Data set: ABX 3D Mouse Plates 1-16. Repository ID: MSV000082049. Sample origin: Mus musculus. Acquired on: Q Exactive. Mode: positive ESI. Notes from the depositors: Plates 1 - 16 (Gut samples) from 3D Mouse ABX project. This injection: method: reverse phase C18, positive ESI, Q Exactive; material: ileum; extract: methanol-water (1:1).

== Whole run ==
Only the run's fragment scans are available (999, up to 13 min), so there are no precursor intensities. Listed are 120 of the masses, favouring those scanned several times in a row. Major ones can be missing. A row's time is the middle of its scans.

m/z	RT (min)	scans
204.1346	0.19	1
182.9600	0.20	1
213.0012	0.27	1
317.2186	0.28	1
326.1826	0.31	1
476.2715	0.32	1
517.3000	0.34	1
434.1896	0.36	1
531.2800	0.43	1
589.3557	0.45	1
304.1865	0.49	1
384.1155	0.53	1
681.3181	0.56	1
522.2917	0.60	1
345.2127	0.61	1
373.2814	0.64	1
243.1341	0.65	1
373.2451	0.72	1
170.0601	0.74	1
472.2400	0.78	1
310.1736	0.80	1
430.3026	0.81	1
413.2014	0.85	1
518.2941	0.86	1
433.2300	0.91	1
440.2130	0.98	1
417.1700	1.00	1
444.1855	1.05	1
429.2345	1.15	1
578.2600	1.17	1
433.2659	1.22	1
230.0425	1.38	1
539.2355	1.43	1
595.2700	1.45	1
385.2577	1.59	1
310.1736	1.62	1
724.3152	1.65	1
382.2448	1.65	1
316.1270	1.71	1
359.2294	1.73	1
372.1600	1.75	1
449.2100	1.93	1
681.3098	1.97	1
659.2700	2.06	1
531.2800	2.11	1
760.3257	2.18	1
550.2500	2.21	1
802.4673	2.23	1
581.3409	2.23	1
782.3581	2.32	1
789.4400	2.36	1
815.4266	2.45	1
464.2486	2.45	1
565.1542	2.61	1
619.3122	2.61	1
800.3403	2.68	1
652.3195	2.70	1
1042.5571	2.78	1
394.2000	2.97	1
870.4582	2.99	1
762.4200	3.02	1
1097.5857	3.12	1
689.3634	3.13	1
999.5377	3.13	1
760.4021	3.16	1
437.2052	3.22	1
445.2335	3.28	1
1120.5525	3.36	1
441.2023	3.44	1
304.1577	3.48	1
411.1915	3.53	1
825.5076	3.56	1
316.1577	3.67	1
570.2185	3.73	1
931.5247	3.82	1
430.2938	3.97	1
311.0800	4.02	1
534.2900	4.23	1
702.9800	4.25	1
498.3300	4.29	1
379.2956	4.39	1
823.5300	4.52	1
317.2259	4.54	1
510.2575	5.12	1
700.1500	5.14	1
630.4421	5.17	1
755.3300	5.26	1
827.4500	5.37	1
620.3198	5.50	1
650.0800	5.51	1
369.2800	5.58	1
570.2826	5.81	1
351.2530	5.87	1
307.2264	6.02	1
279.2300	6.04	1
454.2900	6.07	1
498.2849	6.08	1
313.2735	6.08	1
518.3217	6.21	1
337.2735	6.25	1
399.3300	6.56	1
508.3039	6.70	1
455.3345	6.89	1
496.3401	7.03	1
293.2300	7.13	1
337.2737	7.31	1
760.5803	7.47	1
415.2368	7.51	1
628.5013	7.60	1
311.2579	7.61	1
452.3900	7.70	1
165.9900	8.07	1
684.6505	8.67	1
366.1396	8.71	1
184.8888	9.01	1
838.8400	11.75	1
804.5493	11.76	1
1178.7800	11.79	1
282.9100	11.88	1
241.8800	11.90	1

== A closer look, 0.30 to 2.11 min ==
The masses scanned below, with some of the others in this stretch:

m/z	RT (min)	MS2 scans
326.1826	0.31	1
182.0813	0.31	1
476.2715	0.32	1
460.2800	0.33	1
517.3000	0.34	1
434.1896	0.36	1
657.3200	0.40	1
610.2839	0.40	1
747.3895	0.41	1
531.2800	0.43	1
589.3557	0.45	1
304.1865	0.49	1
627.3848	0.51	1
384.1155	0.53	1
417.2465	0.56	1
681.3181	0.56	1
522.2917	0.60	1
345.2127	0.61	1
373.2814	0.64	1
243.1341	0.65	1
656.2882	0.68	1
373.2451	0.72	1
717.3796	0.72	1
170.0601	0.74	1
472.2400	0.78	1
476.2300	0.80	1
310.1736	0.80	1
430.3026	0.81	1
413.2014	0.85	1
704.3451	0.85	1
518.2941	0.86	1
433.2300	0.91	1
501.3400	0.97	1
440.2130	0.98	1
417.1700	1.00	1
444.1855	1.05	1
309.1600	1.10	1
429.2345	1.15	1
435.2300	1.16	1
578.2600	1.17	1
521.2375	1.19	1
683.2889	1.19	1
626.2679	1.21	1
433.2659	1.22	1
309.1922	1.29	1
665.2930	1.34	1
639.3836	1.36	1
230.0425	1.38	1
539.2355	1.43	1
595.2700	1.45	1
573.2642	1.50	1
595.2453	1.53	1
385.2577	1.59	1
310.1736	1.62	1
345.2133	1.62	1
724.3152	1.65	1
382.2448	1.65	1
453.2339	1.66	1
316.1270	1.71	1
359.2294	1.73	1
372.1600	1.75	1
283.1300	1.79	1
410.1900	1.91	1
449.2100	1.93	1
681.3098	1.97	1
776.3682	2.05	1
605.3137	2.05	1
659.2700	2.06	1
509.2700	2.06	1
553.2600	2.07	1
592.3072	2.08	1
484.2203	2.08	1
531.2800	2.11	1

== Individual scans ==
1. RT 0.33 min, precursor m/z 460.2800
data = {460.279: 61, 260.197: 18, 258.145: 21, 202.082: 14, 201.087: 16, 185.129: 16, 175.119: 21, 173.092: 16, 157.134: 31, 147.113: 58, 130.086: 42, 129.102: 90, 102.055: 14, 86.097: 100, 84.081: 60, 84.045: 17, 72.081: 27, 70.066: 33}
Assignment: Ion formula probably C21H44NNaO6P+. This spectrum alone may not be enough to confirm it.

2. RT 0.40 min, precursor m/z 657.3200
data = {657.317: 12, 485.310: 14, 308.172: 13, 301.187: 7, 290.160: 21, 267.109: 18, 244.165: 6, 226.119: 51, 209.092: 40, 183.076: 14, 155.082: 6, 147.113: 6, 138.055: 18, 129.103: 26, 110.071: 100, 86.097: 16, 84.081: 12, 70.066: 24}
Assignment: Fragments with one fitting formula: 147.113 C6H15N2O2+, 138.055 C7H8NO2+, 110.071 C5H8N3+, 86.097 C5H12N+, 84.081 C5H10N+, 70.066 C4H8N+. Possible markers: 110.071 (histidine immonium), 86.097 (leucine or isoleucine immonium), 70.066 (proline immonium).

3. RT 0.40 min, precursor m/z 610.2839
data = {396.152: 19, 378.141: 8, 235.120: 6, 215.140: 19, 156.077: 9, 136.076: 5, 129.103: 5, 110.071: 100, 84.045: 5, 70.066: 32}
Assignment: C26H40N7O10+; most likely C26H39N7O10 as [M+H]+. No structure assigned. Class: Polypeptides.
Peaks:
- 396.152 C16H22N5O7+
- 235.120 C11H15N4O2+
- 215.140 C10H19N2O3+
- 156.077 C6H10N3O2+
- 136.076 C8H10NO+
- 110.071 C5H8N3+
- 84.045 C4H6NO+
- 70.066 C4H8N+
Candidates for C26H39N7O10 [M+H]+, with the chance of each:
- CC(C)C(NC(=O)C1CCCN1C(=O)C(Cc1cnc[nH]1)NC(=O)C(CCC(=O)O)NC(=O)C(N)CCC(=O)O)C(=O)O (in silico): 20%
- none of these: 80%

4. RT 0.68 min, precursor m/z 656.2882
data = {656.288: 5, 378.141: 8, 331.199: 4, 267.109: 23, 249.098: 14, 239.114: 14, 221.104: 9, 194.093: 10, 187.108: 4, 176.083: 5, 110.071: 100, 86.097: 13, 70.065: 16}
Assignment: C27H42N7O12+; most likely C27H41N7O12 as [M+H]+. No structure assigned. Class: Polypeptides.
Peaks:
- 656.288 precursor
- 331.199 C14H27N4O5+
- 249.098 C11H13N4O3+
- 239.114 C10H15N4O3+
- 221.104 C10H13N4O2+
- 194.093 C9H12N3O2+
- 187.108 C8H15N2O3+
- 176.083 C9H10N3O+
- 110.071 C5H8N3+
- 86.097 C5H12N+
- 70.065 C4H8N+
Candidates for C27H41N7O12 [M+H]+, with the chance of each:
- CC(C)CC(NC(=O)C(CCC(=O)O)NC(=O)C(CCC(=O)O)NC(=O)C(CCC(=O)O)NC(=O)C(N)Cc1cnc[nH]1)C(=O)O (in silico): 5%
- CCC(C)C(NC(=O)C(CCC(=O)O)NC(=O)C(CCC(=O)O)NC(=O)C(CCC(=O)O)NC(=O)C(N)Cc1cnc[nH]1)C(=O)O (in silico): 5%
- none of these: 90%

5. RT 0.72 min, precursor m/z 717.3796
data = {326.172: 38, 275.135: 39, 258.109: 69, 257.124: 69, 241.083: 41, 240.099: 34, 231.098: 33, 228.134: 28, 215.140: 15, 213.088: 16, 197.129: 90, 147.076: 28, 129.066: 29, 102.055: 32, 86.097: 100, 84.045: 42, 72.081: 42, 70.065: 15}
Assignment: Fragments with one fitting formula: 147.076 C5H11N2O3+, 129.066 C5H9N2O2+, 102.055 C4H8NO2+, 86.097 C5H12N+, 84.045 C4H6NO+, 72.081 C4H10N+, 70.065 C4H8N+. Possible markers: 86.097 (leucine or isoleucine immonium), 84.045 (glutamate or glutamine fragment), 70.065 (proline immonium).

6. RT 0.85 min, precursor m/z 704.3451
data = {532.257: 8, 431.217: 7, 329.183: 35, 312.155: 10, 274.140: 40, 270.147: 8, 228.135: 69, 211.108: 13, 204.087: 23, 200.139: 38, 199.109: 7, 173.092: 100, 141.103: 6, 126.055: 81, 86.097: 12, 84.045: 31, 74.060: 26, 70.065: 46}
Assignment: C29H50N7O13+; most likely C29H49N7O13 as [M+H]+. No structure assigned. Class: Carboxylic acids and derivatives.
Peaks:
- 329.183 C14H25N4O5+
- 312.155 C14H22N3O5+
- 274.140 C11H20N3O5+
- 270.147 C13H16N7+
- 228.135 C10H18N3O3+
- 211.108 C10H15N2O3+
- 204.087 C8H14NO5+
- 200.139 C9H18N3O2+
- 199.109 C9H15N2O3+
- 173.092 C7H13N2O3+
- 141.103 C7H13N2O+
- 126.055 C6H8NO2+
- 86.097 C5H12N+
- 84.045 C4H6NO+
- 74.060 C3H8NO+
- 70.065 C4H8N+

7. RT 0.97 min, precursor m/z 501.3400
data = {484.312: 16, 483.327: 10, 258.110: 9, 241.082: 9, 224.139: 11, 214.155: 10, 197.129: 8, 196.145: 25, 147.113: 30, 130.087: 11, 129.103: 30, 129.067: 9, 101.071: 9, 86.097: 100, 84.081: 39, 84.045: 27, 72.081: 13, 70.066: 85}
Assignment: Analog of glutaminylleucyllysine (CC(C)CC(NC(=O)C(N)CCC(N)=O)C(=O)NC(CCCCN)C(=O)O); mass difference +113.0841, +C6H11NO. 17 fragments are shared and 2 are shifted. That gives C23H44N6O6 ([M+H]+). The formula is firmer than the structure.
Peaks:
- 484.312 C23H42N5O6+ loss of NH3
- 224.139 C11H18N3O2+
- 214.155 C10H20N3O2+
- 197.129 C10H17N2O2+
- 196.145 C10H18N3O+
- 147.113 C6H15N2O2+
- 130.087 C6H12NO2+
- 129.067 C5H9N2O2+
- 101.071 C4H9N2O+
- 86.097 C5H12N+
- 84.081 C5H10N+
- 84.045 C4H6NO+
- 72.081 C4H10N+
- 70.066 C4H8N+

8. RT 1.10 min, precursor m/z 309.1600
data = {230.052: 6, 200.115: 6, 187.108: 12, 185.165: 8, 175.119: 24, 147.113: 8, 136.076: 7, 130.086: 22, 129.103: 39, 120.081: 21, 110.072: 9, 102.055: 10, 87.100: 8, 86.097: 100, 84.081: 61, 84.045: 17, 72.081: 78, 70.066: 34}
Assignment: C19H21N2O2+ fits the precursor's mass; [M+H]+ of C19H20N2O2. Structure not assigned.
Peaks:
- 136.076 C8H10NO+ loss of C11H11NO
- 130.086 C6H12NO2+ loss of C13H9N
- 120.081 C8H10N+ loss of C11H11NO2
- 102.055 C4H8NO2+
- 86.097 C5H12N+
- 84.081 C5H10N+
- 84.045 C4H6NO+
- 72.081 C4H10N+
- 70.066 C4H8N+

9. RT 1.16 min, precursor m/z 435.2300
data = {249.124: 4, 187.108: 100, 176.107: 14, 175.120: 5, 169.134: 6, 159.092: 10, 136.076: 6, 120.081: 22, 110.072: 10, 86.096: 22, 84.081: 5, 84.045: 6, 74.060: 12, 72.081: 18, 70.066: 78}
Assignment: Fragments with one fitting formula: 169.134 C9H17N2O+, 159.092 C10H11N2+, 136.076 C8H10NO+, 120.081 C8H10N+, 110.072 C5H8N3+, 86.096 C5H12N+, 84.045 C4H6NO+, 74.060 C3H8NO+, 72.081 C4H10N+, 70.066 C4H8N+. Possible markers: 120.081 (phenylalanine immonium), 86.096 (leucine or isoleucine immonium), 70.066 (proline immonium).

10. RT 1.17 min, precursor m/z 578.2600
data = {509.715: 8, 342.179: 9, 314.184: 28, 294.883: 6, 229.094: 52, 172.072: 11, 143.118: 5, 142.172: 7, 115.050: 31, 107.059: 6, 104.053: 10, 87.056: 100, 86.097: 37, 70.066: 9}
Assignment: C22H40N7O9S+; most likely C22H39N7O9S as [M+H]+. No structure assigned. Class: Polypeptides.
Peaks:
- 314.184 C13H24N5O4+
- 229.094 C8H13N4O4+
- 172.072 C6H10N3O3+
- 143.118 C7H15N2O+
- 115.050 C4H7N2O2+
- 104.053 C4H10NS+
- 87.056 C3H7N2O+
- 86.097 C5H12N+
- 70.066 C4H8N+

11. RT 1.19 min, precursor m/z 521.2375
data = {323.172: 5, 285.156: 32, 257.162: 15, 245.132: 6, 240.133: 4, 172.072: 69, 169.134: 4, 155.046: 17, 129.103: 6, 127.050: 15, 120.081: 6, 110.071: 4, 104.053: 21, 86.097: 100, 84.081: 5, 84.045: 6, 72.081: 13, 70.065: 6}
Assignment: C20H37N6O8S+; most likely C20H36N6O8S as [M+H]+. No structure assigned.
Peaks:
- 285.156 C12H21N4O4+
- 257.162 C11H21N4O3+
- 172.072 C6H10N3O3+
- 169.134 C9H17N2O+
- 155.046 C6H7N2O3+
- 127.050 C5H7N2O2+
- 120.081 C8H10N+
- 110.071 C5H8N3+
- 104.053 C4H10NS+
- 86.097 C5H12N+
- 84.081 C5H10N+
- 84.045 C4H6NO+
- 72.081 C4H10N+
- 70.065 C4H8N+

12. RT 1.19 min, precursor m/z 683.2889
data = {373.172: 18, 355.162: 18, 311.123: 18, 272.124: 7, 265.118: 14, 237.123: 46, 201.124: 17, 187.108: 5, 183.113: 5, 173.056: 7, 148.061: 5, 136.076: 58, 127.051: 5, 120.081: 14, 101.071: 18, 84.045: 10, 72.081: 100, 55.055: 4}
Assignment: C29H43N6O13+; most likely C29H42N6O13 as [M+H]+. No structure assigned.
Peaks:
- 355.162 C15H23N4O6+
- 311.123 C14H19N2O6+
- 272.124 C11H18N3O5+
- 265.118 C13H17N2O4+
- 237.123 C12H17N2O3+
- 201.124 C9H17N2O3+
- 187.108 C8H15N2O3+
- 183.113 C9H15N2O2+
- 173.056 C6H9N2O4+
- 148.061 C5H10NO4+
- 136.076 C8H10NO+
- 127.051 C5H7N2O2+
- 120.081 C8H10N+
- 101.071 C4H9N2O+
- 84.045 C4H6NO+
- 72.081 C4H10N+
- 55.055 C4H7+

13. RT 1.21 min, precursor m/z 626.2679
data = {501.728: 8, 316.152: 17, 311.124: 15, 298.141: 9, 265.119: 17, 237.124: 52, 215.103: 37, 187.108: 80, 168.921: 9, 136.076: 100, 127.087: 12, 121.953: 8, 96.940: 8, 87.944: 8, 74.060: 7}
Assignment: Fragments with one fitting formula: 136.076 C8H10NO+, 127.087 C6H11N2O+, 74.060 C3H8NO+. Possible markers: 136.076 (tyrosine immonium).

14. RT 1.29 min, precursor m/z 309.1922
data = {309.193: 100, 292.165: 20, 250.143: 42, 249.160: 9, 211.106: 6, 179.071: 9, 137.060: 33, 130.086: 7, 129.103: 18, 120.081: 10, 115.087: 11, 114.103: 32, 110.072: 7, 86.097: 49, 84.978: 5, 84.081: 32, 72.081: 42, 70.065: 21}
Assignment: C15H25N4O3+; most likely C15H24N4O3 as [M+H]+. No structure assigned.
Peaks:
- 309.193 precursor
- 292.165 C15H22N3O3+ loss of NH3
- 250.143 C14H20NO3+ loss of CH5N3
- 249.160 C14H21N2O2+ loss of CH4N2O
- 179.071 C10H11O3+ loss of C5H14N4
- 137.060 C8H9O2+ loss of C7H16N4O
- 130.086 C6H12NO2+ loss of C9H13N3O
- 120.081 C8H10N+ loss of C7H15N3O3
- 115.087 C5H11N2O+ loss of C10H14N2O2
- 114.103 C5H12N3+ loss of C10H13NO3
- 110.072 C5H8N3+ loss of C10H17NO3
- 86.097 C5H12N+
- 84.081 C5H10N+
- 72.081 C4H10N+
- 70.065 C4H8N+
Candidates for C15H24N4O3 [M+H]+, with the chance of each:
- COc1cc(CCC(=O)NCCCCNC(=N)N)ccc1O (in silico): 11%
- COc1ccc(CCC(=O)NCCCCNC(=N)N)cc1O (in silico): 8%
- none of these: 81%

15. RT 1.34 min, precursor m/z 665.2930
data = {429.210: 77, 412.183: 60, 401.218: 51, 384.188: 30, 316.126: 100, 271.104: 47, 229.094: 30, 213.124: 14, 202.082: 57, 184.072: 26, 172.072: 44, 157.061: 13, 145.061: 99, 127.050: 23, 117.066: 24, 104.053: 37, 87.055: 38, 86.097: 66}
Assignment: Fragments with one fitting formula: 157.061 C6H9N2O3+, 145.061 C5H9N2O3+, 127.050 C5H7N2O2+, 117.066 C4H9N2O2+, 87.055 C3H7N2O+, 86.097 C5H12N+.

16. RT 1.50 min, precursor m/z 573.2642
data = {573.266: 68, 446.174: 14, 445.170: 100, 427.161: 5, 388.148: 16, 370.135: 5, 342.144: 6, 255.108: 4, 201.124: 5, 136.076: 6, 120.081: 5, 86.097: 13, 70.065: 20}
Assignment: C25H38N6NaO8+; most likely C25H38N6O8 as [M+Na]+. No structure assigned. Class: Polypeptides. Another ion of the same compound would help confirm this.
Peaks:
- 573.266 precursor
- 445.170 C19H26N4NaO7+ loss of C6H12N2O
- 342.144 C16H21N3NaO4+
- 201.124 C9H17N2O3+
- 136.076 C8H10NO+
- 120.081 C8H10N+
- 86.097 C5H12N+
- 70.065 C4H8N+

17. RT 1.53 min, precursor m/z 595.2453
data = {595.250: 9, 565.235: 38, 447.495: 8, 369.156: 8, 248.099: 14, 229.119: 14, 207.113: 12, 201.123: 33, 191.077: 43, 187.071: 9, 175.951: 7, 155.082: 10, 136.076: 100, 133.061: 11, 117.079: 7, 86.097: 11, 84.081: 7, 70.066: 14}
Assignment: Elutes with scan 16, and the two masses fit one molecule, C25H38N6O8, as [M+Na]+ there and [M+2Na-H]+ here. Without that clue: Precursor loses CH2O to 565.235. Fragments with one fitting formula: 155.082 C7H11N2O2+, 136.076 C8H10NO+, 86.097 C5H12N+, 84.081 C5H10N+, 70.066 C4H8N+. Possible markers: 136.076 (tyrosine immonium).

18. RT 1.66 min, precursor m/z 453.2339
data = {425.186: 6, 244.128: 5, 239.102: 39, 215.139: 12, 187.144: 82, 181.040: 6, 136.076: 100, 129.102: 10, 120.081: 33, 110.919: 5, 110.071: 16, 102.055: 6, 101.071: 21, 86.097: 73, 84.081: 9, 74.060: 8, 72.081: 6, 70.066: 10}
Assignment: C21H33N4O7+; most likely C21H32N4O7 as [M+H]+. No structure assigned. Class: Polypeptides.
Peaks:
- 239.102 C11H15N2O4+
- 215.139 C10H19N2O3+
- 187.144 C9H19N2O2+
- 136.076 C8H10NO+
- 120.081 C8H10N+
- 110.071 C5H8N3+
- 102.055 C4H8NO2+
- 101.071 C4H9N2O+
- 86.097 C5H12N+
- 84.081 C5H10N+
- 74.060 C3H8NO+
- 72.081 C4H10N+
- 70.066 C4H8N+

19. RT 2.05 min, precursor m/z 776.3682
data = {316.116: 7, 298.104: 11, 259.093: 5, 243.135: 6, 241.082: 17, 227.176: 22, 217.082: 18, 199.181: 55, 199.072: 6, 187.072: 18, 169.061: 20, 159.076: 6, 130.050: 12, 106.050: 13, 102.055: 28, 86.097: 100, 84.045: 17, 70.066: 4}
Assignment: Fragments with one fitting formula: 169.061 C7H9N2O3+, 159.076 C6H11N2O3+, 130.050 C5H8NO3+, 106.050 C3H8NO3+, 102.055 C4H8NO2+, 86.097 C5H12N+, 84.045 C4H6NO+. Possible markers: 86.097 (leucine or isoleucine immonium), 84.045 (glutamate or glutamine fragment).

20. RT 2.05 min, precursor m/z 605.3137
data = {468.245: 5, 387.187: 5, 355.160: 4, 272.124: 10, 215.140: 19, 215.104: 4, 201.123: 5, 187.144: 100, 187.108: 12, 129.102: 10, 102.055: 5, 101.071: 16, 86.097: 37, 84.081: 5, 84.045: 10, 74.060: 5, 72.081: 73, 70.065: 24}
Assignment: Ion formula probably C25H45N6O11+. Another ion of the same compound would help confirm this.
Peaks:
- 272.124 C11H18N3O5+
- 215.140 C10H19N2O3+
- 201.123 C9H17N2O3+
- 187.144 C9H19N2O2+
- 187.108 C8H15N2O3+
- 102.055 C4H8NO2+
- 101.071 C4H9N2O+
- 86.097 C5H12N+
- 84.081 C5H10N+
- 84.045 C4H6NO+
- 74.060 C3H8NO+
- 72.081 C4H10N+
- 70.065 C4H8N+

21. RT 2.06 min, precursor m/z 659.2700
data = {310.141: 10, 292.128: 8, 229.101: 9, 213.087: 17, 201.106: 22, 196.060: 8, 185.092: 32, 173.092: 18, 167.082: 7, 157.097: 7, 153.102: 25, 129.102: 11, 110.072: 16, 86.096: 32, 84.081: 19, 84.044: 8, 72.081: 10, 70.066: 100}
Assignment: C27H43N6O11S+; most likely C27H42N6O11S as [M+H]+. No structure assigned. Class: Polypeptides.
Peaks:
- 310.141 C14H20N3O5+
- 213.087 C9H13N2O4+
- 201.106 C9H17N2OS+
- 196.060 C9H10NO4+
- 185.092 C8H13N2O3+
- 173.092 C7H13N2O3+
- 167.082 C8H11N2O2+
- 157.097 C7H13N2O2+
- 153.102 C8H13N2O+
- 110.072 C5H8N3+
- 86.096 C5H12N+
- 84.081 C5H10N+
- 84.044 C4H6NO+
- 72.081 C4H10N+
- 70.066 C4H8N+
Candidates for C27H42N6O11S [M+H]+, with the chance of each:
- CSCCC(NC(=O)C1CCCN1C(=O)C(CC(=O)O)NC(=O)C1CCCN1)C(=O)NC(CCC(=O)O)C(=O)NC(C)C(=O)O (in silico): 5%
- CSCCC(NC(=O)C1CCCN1C(=O)C1CCCN1C(=O)C(N)CC(=O)O)C(=O)NC(CCC(=O)O)C(=O)NC(C)C(=O)O (in silico): 5%
- none of these: 90%

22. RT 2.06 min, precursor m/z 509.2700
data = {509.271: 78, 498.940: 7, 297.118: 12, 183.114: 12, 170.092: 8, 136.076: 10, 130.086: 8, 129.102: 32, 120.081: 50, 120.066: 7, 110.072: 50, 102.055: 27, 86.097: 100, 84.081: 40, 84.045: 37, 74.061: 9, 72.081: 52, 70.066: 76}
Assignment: C21H38N6NaO7+; most likely C21H38N6O7 as [M+Na]+. No structure assigned. Another ion of the same compound would help confirm this.
Peaks:
- 509.271 precursor
- 297.118 C10H18N4NaO5+
- 170.092 C7H12N3O2+
- 136.076 C8H10NO+
- 130.086 C6H12NO2+
- 120.081 C8H10N+
- 120.066 C4H10NO3+
- 110.072 C5H8N3+
- 102.055 C4H8NO2+
- 86.097 C5H12N+
- 84.081 C5H10N+
- 84.045 C4H6NO+
- 74.061 C3H8NO+
- 72.081 C4H10N+
- 70.066 C4H8N+

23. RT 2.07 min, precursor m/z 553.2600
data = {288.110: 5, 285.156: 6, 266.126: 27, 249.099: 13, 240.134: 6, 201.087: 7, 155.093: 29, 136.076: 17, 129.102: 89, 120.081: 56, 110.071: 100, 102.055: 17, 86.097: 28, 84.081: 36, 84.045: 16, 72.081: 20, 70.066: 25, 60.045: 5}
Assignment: C22H38N6NaO9+; most likely C22H38N6O9 as [M+Na]+. No structure assigned. Another ion of the same compound would help confirm this.
Peaks:
- 288.110 C13H14N5O3+
- 285.156 C12H21N4O4+
- 240.134 C11H18N3O3+
- 155.093 C6H11N4O+
- 136.076 C8H10NO+
- 120.081 C8H10N+
- 110.071 C5H8N3+
- 102.055 C4H8NO2+
- 86.097 C5H12N+
- 84.081 C5H10N+
- 84.045 C4H6NO+
- 72.081 C4H10N+
- 70.066 C4H8N+
- 60.045 C2H6NO+

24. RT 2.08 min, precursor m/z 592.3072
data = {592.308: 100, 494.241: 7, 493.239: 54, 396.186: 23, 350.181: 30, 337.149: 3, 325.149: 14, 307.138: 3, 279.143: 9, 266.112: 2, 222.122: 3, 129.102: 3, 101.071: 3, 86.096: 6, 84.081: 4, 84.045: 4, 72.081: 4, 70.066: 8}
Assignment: Ion formula probably C25H43N7NaO8+.
Peaks:
- 592.308 precursor
- 493.239 C20H34N6NaO7+ loss of C5H9NO
- 396.186 C15H27N5NaO6+ loss of C10H16N2O2
- 337.149 C13H22N4NaO5+
- 325.149 C12H22N4NaO5+
- 222.122 C9H17N3NaO2+
- 101.071 C4H9N2O+
- 86.096 C5H12N+
- 84.081 C5H10N+
- 84.045 C4H6NO+
- 72.081 C4H10N+
- 70.066 C4H8N+

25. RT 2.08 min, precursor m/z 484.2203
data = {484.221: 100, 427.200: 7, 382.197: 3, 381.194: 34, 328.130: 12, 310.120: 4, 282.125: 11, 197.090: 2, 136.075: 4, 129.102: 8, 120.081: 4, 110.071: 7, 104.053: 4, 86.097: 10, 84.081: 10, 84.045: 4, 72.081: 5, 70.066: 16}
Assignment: Ranked ion formulas (unconfirmed): C22H35N3O7P+, score 0.09. Fragments with one fitting formula: 120.081 C8H10N+, 110.071 C5H8N3+, 86.097 C5H12N+, 84.081 C5H10N+, 84.045 C4H6NO+, 72.081 C4H10N+, 70.066 C4H8N+. Possible markers: 110.071 (histidine immonium), 86.097 (leucine or isoleucine immonium), 84.081 (lysine or pipecolate immonium).

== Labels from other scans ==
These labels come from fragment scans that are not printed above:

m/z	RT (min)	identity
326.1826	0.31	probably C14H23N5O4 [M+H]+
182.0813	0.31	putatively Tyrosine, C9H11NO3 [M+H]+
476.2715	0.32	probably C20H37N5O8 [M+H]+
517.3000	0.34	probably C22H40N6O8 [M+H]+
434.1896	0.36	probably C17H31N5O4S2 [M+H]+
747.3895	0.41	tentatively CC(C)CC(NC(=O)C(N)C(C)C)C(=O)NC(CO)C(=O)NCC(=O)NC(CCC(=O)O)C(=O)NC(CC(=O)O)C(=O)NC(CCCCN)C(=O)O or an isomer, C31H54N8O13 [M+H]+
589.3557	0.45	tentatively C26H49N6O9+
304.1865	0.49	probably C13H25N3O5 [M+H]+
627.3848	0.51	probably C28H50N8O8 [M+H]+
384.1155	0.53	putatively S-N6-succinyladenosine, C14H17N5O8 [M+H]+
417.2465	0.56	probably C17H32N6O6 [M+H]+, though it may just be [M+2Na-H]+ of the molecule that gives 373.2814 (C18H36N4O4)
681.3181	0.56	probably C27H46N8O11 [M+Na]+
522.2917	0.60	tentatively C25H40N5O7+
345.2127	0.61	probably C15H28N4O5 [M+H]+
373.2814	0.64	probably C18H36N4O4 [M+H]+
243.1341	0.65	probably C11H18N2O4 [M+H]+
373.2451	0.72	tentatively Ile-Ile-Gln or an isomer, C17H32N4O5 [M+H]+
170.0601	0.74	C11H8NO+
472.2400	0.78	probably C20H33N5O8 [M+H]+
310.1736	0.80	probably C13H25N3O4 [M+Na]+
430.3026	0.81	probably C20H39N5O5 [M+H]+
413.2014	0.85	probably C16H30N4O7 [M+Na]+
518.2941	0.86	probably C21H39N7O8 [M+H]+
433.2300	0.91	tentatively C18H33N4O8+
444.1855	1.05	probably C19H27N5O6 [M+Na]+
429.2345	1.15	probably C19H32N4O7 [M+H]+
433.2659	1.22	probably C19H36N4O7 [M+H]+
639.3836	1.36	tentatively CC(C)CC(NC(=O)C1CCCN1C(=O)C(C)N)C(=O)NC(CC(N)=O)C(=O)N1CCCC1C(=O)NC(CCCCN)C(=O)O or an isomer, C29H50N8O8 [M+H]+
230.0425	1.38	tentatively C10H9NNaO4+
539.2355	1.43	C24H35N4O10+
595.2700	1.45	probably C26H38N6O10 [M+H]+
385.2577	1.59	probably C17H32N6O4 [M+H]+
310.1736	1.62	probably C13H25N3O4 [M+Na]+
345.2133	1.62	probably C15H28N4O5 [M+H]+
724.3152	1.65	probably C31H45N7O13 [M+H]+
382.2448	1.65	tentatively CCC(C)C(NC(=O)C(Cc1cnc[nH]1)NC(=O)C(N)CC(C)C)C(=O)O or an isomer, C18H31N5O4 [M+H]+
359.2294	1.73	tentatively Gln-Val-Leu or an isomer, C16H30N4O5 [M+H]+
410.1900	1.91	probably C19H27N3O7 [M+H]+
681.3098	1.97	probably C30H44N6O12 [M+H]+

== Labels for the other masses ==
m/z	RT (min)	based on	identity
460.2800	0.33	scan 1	tentatively C21H44NNaO6P+
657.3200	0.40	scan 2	unassigned
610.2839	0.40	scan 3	probably C26H39N7O10 [M+H]+
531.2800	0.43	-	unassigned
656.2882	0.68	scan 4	probably C27H41N7O12 [M+H]+
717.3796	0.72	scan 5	unassigned
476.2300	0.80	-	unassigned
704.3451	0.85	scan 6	probably C29H49N7O13 [M+H]+
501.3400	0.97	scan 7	probably C23H44N6O6 [M+H]+
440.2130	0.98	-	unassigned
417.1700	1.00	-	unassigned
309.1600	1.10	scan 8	probably C19H20N2O2 [M+H]+
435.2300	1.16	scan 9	unassigned
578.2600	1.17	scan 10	probably C22H39N7O9S [M+H]+
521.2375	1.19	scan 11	probably C20H36N6O8S [M+H]+
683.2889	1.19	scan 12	probably C29H42N6O13 [M+H]+
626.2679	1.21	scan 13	unassigned
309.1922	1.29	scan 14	probably C15H24N4O3 [M+H]+
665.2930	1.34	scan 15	unassigned
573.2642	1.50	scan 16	probably C25H38N6O8 [M+Na]+
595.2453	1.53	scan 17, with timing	probably [M+2Na-H]+ of the molecule that gives 573.2642 (C25H38N6O8)
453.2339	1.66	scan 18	probably C21H32N4O7 [M+H]+
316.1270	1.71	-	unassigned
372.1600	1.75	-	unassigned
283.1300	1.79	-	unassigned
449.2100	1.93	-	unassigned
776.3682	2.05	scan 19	unassigned
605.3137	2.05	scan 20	tentatively C25H45N6O11+
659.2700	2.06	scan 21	probably C27H42N6O11S [M+H]+
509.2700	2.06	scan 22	probably C21H38N6O7 [M+Na]+
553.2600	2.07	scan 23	probably C22H38N6O9 [M+Na]+
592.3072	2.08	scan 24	tentatively C25H43N7NaO8+
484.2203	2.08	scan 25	unassigned
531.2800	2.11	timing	probably [M+H]+ of the molecule that gives 553.2600 (C22H38N6O9)

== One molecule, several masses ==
- At 1.50 min, 2 masses probably come from one molecule, C25H38N6O8: 573.2642 [M+Na]+ and 595.2453 [M+2Na-H]+.
- At 2.07 min, 2 masses probably come from one molecule, C22H38N6O9: 553.2600 [M+Na]+ and 531.2800 [M+H]+.